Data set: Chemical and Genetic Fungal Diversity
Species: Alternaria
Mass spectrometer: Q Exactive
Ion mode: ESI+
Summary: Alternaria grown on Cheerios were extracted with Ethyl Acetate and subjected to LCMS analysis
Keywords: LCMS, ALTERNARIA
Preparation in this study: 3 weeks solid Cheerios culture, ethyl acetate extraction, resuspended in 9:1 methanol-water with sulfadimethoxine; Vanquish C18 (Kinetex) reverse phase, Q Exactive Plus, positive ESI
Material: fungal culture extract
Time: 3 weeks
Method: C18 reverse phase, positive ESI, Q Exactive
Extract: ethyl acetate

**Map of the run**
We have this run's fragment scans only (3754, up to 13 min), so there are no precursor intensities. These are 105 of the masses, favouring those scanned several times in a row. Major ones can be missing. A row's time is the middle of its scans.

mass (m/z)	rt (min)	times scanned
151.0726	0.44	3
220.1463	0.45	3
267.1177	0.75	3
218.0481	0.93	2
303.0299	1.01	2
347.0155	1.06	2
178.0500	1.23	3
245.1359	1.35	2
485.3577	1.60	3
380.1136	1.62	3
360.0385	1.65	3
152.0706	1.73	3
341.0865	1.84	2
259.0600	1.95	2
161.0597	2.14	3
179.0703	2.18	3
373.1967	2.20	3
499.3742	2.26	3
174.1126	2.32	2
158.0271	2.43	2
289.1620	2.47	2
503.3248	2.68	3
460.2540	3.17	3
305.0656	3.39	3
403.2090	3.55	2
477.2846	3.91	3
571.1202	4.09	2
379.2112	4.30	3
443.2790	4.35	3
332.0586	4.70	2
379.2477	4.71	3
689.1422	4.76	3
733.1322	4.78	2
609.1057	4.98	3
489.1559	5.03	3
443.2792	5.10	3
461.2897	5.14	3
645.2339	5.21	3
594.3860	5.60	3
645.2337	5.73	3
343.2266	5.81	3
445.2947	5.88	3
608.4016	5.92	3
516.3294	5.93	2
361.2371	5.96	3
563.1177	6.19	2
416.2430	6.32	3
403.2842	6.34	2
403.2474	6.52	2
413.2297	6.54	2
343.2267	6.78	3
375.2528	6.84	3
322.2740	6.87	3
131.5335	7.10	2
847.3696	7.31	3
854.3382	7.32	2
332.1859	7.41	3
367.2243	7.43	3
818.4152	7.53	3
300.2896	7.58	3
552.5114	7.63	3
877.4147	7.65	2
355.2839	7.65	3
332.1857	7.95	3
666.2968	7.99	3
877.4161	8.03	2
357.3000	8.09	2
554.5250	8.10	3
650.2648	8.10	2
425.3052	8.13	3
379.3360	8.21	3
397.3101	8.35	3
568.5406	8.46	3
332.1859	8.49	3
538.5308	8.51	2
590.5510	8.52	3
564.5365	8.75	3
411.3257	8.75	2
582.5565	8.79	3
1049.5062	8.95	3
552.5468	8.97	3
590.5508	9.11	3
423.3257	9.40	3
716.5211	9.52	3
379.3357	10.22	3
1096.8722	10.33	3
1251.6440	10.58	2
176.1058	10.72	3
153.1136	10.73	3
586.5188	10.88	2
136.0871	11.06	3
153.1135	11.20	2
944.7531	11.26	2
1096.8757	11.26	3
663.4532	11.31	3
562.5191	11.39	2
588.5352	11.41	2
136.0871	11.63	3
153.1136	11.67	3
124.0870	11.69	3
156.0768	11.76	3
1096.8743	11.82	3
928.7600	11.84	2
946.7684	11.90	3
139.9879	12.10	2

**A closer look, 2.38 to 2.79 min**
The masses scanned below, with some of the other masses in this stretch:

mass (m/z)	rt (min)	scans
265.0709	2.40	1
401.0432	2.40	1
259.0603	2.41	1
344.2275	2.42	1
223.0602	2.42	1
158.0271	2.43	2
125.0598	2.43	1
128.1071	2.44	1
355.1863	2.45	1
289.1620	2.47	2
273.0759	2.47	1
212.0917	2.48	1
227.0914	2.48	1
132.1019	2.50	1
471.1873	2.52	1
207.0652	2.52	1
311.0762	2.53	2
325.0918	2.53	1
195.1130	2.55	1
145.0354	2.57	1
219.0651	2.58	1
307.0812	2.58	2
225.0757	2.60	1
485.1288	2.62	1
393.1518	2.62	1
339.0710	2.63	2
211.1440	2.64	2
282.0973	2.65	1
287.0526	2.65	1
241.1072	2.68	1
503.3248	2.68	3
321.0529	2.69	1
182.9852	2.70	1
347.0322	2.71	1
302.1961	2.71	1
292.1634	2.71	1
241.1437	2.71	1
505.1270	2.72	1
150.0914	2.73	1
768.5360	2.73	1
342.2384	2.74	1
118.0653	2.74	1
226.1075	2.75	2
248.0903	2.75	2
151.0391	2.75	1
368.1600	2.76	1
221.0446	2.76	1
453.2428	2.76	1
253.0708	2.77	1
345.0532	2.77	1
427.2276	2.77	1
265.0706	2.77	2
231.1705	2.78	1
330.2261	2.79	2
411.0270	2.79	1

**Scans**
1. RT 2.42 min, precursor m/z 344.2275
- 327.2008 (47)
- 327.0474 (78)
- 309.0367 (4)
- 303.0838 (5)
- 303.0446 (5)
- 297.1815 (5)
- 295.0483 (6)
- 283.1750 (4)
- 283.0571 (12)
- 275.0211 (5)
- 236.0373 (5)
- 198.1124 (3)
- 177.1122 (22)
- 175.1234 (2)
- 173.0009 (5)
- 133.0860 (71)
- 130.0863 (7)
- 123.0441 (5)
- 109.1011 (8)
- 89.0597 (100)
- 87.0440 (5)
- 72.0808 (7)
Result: C14H30O8, seen as [M+NH4]+; assigned to heptaethylene glycol, OCCOCCOCCOCCOCCOCCOCCO. (p = 0.90). Likely class: Organooxygen compounds.
Peaks:
  327.2008 = C14H31O8+
  283.1750 = C12H27O7+
  177.1122 = C8H17O4+
  133.0860 = C6H13O3+
  123.0441 = C7H7O2+
  109.1011 = C8H13+
  89.0597 = C4H9O2+
  87.0440 = C4H7O2+
Possible structures for C14H30O8 [M+NH4]+ (probability):
  heptaethylene glycol, OCCOCCOCCOCCOCCOCCOCCO, p=90%
  none of these, p=10%

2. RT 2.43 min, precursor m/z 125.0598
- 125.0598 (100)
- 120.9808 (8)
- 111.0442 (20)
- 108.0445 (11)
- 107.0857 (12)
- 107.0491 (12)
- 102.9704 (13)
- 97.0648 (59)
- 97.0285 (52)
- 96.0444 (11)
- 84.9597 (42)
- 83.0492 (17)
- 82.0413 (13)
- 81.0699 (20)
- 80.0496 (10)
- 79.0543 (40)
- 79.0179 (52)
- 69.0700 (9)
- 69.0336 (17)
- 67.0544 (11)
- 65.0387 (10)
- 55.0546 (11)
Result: Ion formula C7H9O2+; adduct and structure open. (p = 1.00).
Peaks:
  125.0598 = C7H9O2+ (precursor)
  111.0442 = C6H7O2+
  107.0491 = C7H7O+
  97.0648 = C6H9O+
  97.0285 = C5H5O2+
  83.0492 = C5H7O+
  81.0699 = C6H9+
  79.0543 = C6H7+
  79.0179 = C5H3O+
  69.0700 = C5H9+
  69.0336 = C4H5O+
  67.0544 = C5H7+
  65.0387 = C5H5+
  55.0546 = C4H7+

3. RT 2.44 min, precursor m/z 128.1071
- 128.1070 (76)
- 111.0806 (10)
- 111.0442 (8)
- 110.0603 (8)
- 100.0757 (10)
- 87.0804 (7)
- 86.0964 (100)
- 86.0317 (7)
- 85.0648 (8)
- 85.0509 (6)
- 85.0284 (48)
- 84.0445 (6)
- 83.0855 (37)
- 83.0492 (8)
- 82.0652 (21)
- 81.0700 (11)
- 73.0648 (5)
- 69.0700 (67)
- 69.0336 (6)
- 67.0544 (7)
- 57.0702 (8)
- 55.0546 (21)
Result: Ion formula C7H14NO+; adduct and structure open. (p = 1.00).
Peaks:
  128.1070 = C7H14NO+ (precursor)
  111.0806 = C7H11O+
  100.0757 = C5H10NO+
  87.0804 = C5H11O+
  86.0964 = C5H12N+
  85.0648 = C5H9O+
  84.0445 = C4H6NO+
  83.0855 = C6H11+
  83.0492 = C5H7O+
  82.0652 = C5H8N+
  81.0700 = C6H9+
  73.0648 = C4H9O+
  69.0700 = C5H9+
  69.0336 = C4H5O+
  67.0544 = C5H7+
  57.0702 = C4H9+
  55.0546 = C4H7+
Possible structures (probability):
  3-Amino-5-methylhexanoic acid, CC(C)CC(N)CC(=O)O as [M+H-H2O]+, p=24%
  4-butylazetidin-2-one, CCCCC1CC(=O)N1 as [M+H]+, p=5%
  3-Amino-4-methylhexanoic acid, CCC(C)C(N)CC(=O)O as [M+H-H2O]+, p=4%
  4-(2-methylpropyl)azetidin-2-one, CC(C)CC1CC(=O)N1 as [M+H]+, p=3%
  none of these, p=64%

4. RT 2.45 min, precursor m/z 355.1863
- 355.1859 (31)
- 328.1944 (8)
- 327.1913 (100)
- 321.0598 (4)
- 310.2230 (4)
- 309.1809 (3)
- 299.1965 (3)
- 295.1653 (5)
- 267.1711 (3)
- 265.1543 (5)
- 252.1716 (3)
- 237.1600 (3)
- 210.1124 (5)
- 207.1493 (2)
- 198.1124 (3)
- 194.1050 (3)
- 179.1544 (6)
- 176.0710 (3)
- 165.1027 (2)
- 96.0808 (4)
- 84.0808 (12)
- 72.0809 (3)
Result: Ion formula C17H27N2O6+; adduct and structure open. (p = 0.99).
Peaks:
  355.1859 = C17H27N2O6+ (precursor)
  327.1913 = C16H27N2O5+
  295.1653 = C15H23N2O4+
  265.1543 = C14H21N2O3+
  210.1124 = C11H16NO3+
  179.1544 = C11H19N2+
  84.0808 = C5H10N+

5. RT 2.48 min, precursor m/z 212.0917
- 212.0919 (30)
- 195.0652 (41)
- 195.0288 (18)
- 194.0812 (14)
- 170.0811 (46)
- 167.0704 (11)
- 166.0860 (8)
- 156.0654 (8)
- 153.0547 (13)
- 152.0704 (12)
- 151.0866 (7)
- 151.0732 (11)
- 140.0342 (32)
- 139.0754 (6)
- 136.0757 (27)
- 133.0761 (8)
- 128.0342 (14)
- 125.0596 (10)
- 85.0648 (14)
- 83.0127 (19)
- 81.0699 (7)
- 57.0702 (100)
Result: Ion formula C10H14NO4+; adduct and structure open. (p = 0.99).
Peaks:
  212.0919 = C10H14NO4+ (precursor)
  195.0652 = C10H11O4+
  194.0812 = C10H12NO3+
  170.0811 = C8H12NO3+
  167.0704 = C9H11O3+
  166.0860 = C9H12NO2+
  156.0654 = C7H10NO3+
  153.0547 = C8H9O3+
  152.0704 = C8H10NO2+
  140.0342 = C6H6NO3+
  139.0754 = C8H11O2+
  136.0757 = C8H10NO+
  128.0342 = C5H6NO3+
  125.0596 = C7H9O2+
  85.0648 = C5H9O+
  83.0127 = C4H3O2+
  81.0699 = C6H9+
  57.0702 = C4H9+

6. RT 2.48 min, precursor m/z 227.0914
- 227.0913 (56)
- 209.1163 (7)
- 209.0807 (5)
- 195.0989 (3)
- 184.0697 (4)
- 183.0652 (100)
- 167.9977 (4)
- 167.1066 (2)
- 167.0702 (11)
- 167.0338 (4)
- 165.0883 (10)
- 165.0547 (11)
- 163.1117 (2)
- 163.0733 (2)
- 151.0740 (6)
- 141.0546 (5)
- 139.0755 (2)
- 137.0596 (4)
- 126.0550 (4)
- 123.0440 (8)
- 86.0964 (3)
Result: Likely formula C11H14O5 ([M+H]+, ion C11H15O5+). (p = 0.78).
Peaks:
  227.0913 = C11H15O5+ (precursor)
  209.0807 = C11H13O4+
  183.0652 = C9H11O4+
  167.0702 = C9H11O3+
  167.0338 = C8H7O4+
  165.0547 = C9H9O3+
  141.0546 = C7H9O3+
  123.0440 = C7H7O2+

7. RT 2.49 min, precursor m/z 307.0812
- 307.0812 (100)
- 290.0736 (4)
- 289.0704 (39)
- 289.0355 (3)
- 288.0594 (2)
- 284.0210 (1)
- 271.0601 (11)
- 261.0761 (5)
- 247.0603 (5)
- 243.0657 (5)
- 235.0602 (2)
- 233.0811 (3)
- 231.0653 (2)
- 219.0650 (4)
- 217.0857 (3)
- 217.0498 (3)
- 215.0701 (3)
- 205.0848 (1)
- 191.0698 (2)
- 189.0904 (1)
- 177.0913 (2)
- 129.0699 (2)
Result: Ion formula C15H15O7+; adduct and structure open. (p = 1.00).
Peaks:
  307.0812 = C15H15O7+ (precursor)
  289.0704 = C15H13O6+
  271.0601 = C15H11O5+
  261.0761 = C14H13O5+
  247.0603 = C13H11O5+
  243.0657 = C14H11O4+
  235.0602 = C12H11O5+
  233.0811 = C13H13O4+
  231.0653 = C13H11O4+
  219.0650 = C12H11O4+
  217.0857 = C13H13O3+
  217.0498 = C12H9O4+
  215.0701 = C13H11O3+
  191.0698 = C11H11O3+

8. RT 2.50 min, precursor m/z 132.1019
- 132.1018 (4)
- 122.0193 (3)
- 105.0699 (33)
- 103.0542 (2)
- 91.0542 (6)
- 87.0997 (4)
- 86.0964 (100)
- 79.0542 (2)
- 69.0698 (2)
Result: Likely formula C6H13NO2 ([M+H]+, ion C6H14NO2+). (p = 1.00).
Peaks:
  132.1018 = C6H14NO2+ (precursor)
  86.0964 = C5H12N+
Possible structures for C6H13NO2 [M+H]+ (probability):
  Leucine, CC(C)CC(N)C(=O)O, p=15%
  Isoleucine, CCC(C)C(N)C(=O)O, p=4%
  Norleucine, CCCCC(N)C(=O)O, p=4%
  none of these, p=77%

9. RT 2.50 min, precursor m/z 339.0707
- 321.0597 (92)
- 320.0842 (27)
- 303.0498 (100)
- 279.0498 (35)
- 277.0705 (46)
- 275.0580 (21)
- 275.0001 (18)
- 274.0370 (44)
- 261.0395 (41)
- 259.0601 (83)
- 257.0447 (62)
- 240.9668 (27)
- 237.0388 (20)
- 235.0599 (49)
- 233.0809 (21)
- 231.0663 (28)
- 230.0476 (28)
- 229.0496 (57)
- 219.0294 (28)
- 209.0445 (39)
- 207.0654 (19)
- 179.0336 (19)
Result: Likely formula C15H14O9 ([M+H]+, ion C15H15O9+). (p = 0.96).
Peaks:
  321.0597 = C15H13O8+
  303.0498 = C15H11O7+
  279.0498 = C13H11O7+
  277.0705 = C14H13O6+
  261.0395 = C13H9O6+
  259.0601 = C14H11O5+
  257.0447 = C14H9O5+
  237.0388 = C11H9O6+
  235.0599 = C12H11O5+
  233.0809 = C13H13O4+
  229.0496 = C13H9O4+
  219.0294 = C11H7O5+
  209.0445 = C10H9O5+
  207.0654 = C11H11O4+
  179.0336 = C9H7O4+

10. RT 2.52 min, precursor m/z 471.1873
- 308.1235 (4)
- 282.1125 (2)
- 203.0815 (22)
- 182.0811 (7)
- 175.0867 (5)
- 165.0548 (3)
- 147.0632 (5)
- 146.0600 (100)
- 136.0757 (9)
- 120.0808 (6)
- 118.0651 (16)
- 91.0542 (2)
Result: Likely formula C23H26N4O7 ([M+H]+, ion C23H27N4O7+). (p = 0.96). Likely class: Polypeptides.
Peaks:
  203.0815 = C11H11N2O2+
  182.0811 = C9H12NO3+
  175.0867 = C10H11N2O+
  146.0600 = C9H8NO+
  136.0757 = C8H10NO+
  120.0808 = C8H10N+
  118.0651 = C8H8N+

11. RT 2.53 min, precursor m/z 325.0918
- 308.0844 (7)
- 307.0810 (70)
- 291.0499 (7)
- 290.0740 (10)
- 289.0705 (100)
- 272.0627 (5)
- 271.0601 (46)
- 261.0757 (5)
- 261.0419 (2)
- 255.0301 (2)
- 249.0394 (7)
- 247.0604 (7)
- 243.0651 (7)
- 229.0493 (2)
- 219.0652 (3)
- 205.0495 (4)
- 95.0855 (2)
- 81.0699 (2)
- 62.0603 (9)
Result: Likely formula C15H16O8 ([M+H]+, ion C15H17O8+). (p = 0.95).
Peaks:
  307.0810 = C15H15O7+
  291.0499 = C14H11O7+
  289.0705 = C15H13O6+
  271.0601 = C15H11O5+
  261.0757 = C14H13O5+
  249.0394 = C12H9O6+
  247.0604 = C13H11O5+
  243.0651 = C14H11O4+

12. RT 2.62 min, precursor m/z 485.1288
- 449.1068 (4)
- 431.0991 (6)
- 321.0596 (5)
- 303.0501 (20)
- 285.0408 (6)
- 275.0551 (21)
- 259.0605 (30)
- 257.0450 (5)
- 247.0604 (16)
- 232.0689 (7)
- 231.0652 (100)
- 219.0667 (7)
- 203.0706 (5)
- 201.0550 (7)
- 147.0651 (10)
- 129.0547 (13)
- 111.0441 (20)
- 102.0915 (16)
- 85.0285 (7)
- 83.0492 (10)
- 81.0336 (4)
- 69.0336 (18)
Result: Likely formula C21H24O13 ([M+H]+, ion C21H25O13+). (p = 0.93).
Peaks:
  321.0596 = C15H13O8+
  303.0501 = C15H11O7+
  275.0551 = C14H11O6+
  259.0605 = C14H11O5+
  257.0450 = C14H9O5+
  247.0604 = C13H11O5+
  231.0652 = C13H11O4+
  203.0706 = C12H11O3+
  201.0550 = C12H9O3+
  147.0651 = C6H11O4+
  129.0547 = C6H9O3+
  111.0441 = C6H7O2+
  85.0285 = C4H5O2+
  83.0492 = C5H7O+
  69.0336 = C4H5O+

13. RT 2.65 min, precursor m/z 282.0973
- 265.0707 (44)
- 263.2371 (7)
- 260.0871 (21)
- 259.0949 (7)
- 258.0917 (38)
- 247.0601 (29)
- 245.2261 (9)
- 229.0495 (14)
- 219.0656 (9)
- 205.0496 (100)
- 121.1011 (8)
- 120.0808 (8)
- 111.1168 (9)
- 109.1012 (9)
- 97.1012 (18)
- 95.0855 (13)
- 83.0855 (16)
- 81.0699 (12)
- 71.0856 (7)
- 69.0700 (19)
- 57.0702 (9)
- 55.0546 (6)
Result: Likely formula C13H12O6 ([M+NH4]+, ion C13H16NO6+). (p = 0.91).
Peaks:
  265.0707 = C13H13O6+
  247.0601 = C13H11O5+
  229.0495 = C13H9O4+
  219.0656 = C12H11O4+
  205.0496 = C11H9O4+
  121.1011 = C9H13+
  109.1012 = C8H13+
  97.1012 = C7H13+
  95.0855 = C7H11+
  83.0855 = C6H11+
  81.0699 = C6H9+
  71.0856 = C5H11+
  69.0700 = C5H9+
  57.0702 = C4H9+
  55.0546 = C4H7+

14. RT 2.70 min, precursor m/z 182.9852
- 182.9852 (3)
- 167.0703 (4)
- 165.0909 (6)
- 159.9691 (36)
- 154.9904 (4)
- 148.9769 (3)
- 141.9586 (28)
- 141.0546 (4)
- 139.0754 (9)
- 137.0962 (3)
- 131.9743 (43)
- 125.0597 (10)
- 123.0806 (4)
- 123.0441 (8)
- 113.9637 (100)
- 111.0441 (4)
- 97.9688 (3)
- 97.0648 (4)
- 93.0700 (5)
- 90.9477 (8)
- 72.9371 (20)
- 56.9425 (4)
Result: Likely inorganic or metal-containing ion. (p = 0.80)

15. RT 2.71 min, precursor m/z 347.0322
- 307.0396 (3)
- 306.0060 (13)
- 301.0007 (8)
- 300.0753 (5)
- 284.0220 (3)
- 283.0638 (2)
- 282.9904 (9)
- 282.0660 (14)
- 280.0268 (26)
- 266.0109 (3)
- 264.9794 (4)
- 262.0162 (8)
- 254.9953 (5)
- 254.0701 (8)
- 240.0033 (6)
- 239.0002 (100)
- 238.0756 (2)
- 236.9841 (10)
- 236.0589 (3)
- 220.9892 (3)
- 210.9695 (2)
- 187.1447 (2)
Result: Likely iron adduct ion: FeC14H15N2O5+. (p = 0.74)

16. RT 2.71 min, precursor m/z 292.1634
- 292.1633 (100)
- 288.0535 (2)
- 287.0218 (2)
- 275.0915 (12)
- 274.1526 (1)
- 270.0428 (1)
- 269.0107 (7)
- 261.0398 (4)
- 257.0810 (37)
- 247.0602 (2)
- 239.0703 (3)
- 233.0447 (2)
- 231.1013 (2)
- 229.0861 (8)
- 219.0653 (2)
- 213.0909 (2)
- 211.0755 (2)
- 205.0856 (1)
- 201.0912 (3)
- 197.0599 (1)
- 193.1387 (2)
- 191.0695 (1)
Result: Best ion formula, uncertain: C13H23N3NaO3+. Another ion of the same compound would help confirm this.

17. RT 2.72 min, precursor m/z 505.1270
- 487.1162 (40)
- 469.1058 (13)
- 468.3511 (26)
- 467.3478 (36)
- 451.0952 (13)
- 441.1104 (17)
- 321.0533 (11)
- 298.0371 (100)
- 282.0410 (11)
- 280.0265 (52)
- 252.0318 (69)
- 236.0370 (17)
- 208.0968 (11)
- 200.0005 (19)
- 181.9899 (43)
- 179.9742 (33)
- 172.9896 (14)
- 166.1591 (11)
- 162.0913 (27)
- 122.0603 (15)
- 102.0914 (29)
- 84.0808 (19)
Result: Likely iron adduct ion: FeC16H35NO11S+. (p = 0.71)

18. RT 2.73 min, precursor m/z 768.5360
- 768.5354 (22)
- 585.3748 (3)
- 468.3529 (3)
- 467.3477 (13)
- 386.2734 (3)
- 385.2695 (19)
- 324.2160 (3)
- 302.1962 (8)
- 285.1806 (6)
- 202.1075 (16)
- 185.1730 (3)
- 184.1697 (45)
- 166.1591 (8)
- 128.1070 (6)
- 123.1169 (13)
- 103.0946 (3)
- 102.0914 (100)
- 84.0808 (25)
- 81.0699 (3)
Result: Fragments with one fitting formula: 166.1591 C11H20N+, 128.1070 C7H14NO+, 123.1169 C9H15+, 102.0914 C5H12NO+, 84.0808 C5H10N+. Possible markers: 84.0808 (lysine or pipecolate immonium). No formula scored well. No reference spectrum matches.

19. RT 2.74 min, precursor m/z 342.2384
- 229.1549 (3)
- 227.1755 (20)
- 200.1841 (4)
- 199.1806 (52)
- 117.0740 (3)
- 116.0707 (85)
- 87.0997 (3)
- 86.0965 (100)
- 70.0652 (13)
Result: Tentatively Ile-Ile-Pro, CCC(C)C(N)C(=O)NC(C(=O)N1CCCC1C(=O)O)C(C)CC or a related isomer (C17H31N3O4, [M+H]+). (p = 0.53).
Peaks:
  227.1755 = C12H23N2O2+
  199.1806 = C11H23N2O+
  116.0707 = C5H10NO2+
  86.0965 = C5H12N+
  70.0652 = C4H8N+
Possible structures for C17H31N3O4 [M+H]+ (probability):
  Ile-Ile-Pro, CCC(C)C(N)C(=O)NC(C(=O)N1CCCC1C(=O)O)C(C)CC, p=25%
  Ile-Leu-Pro, CCC(C)C(N)C(=O)NC(CC(C)C)C(=O)N1CCCC1C(=O)O, p=8%
  Leu-Ile-Pro, CCC(C)C(NC(=O)C(N)CC(C)C)C(=O)N1CCCC1C(=O)O, p=5%
  Leu-Leu-Pro, CC(C)CC(N)C(=O)NC(CC(C)C)C(=O)N1CCCC1C(=O)O, p=5%
  none of these, p=57%

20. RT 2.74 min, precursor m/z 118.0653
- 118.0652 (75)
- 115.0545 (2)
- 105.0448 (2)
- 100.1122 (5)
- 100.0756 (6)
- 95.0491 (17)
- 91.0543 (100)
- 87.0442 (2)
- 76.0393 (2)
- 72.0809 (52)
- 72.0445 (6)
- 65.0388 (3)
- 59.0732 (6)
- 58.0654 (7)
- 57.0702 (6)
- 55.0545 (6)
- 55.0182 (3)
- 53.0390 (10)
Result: Best ion formula, uncertain: C8H8N+. (p = 0.75). Likely class: Benzene and substituted derivatives.
Peaks:
  118.0652 = C8H8N+ (precursor)
  91.0543 = C7H7+
  53.0390 = C4H5+

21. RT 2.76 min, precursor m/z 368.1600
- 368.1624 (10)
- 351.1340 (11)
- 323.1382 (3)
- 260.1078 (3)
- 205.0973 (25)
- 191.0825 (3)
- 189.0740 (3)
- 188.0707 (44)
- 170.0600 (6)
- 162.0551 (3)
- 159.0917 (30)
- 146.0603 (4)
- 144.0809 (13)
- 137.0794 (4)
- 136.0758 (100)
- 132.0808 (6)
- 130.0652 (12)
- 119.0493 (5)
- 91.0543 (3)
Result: [M+H]+ of C20H21N3O4; probably YW dipeptide, NC(Cc1ccc(O)cc1)C(=O)NC(Cc1c[nH]c2ccccc12)C(=O)O or a near isomer. (p = 0.73). Likely class: Carboxylic acids and derivatives.
Peaks:
  368.1624 = C20H22N3O4+ (precursor)
  351.1340 = C20H19N2O4+
  205.0973 = C11H13N2O2+
  188.0707 = C11H10NO2+
  170.0600 = C11H8NO+
  159.0917 = C10H11N2+
  146.0603 = C9H8NO+
  144.0809 = C10H10N+
  136.0758 = C8H10NO+
  132.0808 = C9H10N+
  130.0652 = C9H8N+
  119.0493 = C8H7O+

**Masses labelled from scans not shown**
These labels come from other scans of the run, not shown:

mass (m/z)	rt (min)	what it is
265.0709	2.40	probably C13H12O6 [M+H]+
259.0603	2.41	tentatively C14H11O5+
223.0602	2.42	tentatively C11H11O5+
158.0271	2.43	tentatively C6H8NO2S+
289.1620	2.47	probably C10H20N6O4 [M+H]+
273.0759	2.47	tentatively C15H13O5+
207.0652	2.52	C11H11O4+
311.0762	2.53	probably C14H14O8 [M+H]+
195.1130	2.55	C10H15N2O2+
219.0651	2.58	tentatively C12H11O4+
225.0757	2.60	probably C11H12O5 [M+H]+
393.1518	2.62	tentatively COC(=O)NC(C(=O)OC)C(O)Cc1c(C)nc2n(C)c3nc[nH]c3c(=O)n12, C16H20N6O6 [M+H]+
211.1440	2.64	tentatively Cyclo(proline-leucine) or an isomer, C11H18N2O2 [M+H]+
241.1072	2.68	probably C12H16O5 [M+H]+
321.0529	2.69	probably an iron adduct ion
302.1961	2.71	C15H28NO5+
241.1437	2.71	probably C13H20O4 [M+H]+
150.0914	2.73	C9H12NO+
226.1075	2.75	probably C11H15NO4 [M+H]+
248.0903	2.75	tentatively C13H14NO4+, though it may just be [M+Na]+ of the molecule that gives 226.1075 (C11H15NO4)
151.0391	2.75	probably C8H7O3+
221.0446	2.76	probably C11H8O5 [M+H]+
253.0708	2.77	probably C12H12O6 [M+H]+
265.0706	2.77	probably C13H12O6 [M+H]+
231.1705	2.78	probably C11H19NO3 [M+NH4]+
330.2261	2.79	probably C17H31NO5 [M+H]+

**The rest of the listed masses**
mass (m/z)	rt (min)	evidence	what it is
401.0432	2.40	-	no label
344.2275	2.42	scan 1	heptaethylene glycol, C14H30O8 [M+NH4]+, usually a lab contaminant
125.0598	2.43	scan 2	C7H9O2+
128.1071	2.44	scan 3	C7H14NO+
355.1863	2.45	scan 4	C17H27N2O6+
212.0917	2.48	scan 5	C10H14NO4+
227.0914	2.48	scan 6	probably C11H14O5 [M+H]+
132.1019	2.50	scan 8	probably C6H13NO2 [M+H]+
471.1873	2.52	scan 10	probably C23H26N4O7 [M+H]+
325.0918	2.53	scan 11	probably C15H16O8 [M+H]+
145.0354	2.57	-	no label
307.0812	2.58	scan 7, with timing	probably [M+H-H2O]+ of the molecule that gives 325.0918 (C15H16O8)
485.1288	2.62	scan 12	probably C21H24O13 [M+H]+
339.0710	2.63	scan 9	probably C15H14O9 [M+H]+
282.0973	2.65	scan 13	probably C13H12O6 [M+NH4]+
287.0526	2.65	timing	probably [M+Na]+ of the molecule that gives 282.0973 (C13H12O6)
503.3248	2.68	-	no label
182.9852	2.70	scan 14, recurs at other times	probably an inorganic or metal-containing ion (perhaps background, or a peak's tail)
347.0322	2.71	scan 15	probably an iron adduct ion
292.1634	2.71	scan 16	tentatively C13H23N3NaO3+
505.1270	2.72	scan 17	probably an iron adduct ion
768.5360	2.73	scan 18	no label
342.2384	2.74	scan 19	tentatively Ile-Ile-Pro or an isomer, C17H31N3O4 [M+H]+
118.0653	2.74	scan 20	tentatively C8H8N+
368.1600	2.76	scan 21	likely YW dipeptide or an isomer, C20H21N3O4 [M+H]+
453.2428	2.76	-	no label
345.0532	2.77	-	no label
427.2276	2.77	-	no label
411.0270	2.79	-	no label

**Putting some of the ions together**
- At 2.53 min, 2 masses probably come from one molecule, C15H16O8: 325.0918 [M+H]+ and 307.0812 [M+H-H2O]+.
- At 2.65 min, 2 masses probably come from one molecule, C13H12O6: 282.0973 [M+NH4]+ and 287.0526 [M+Na]+.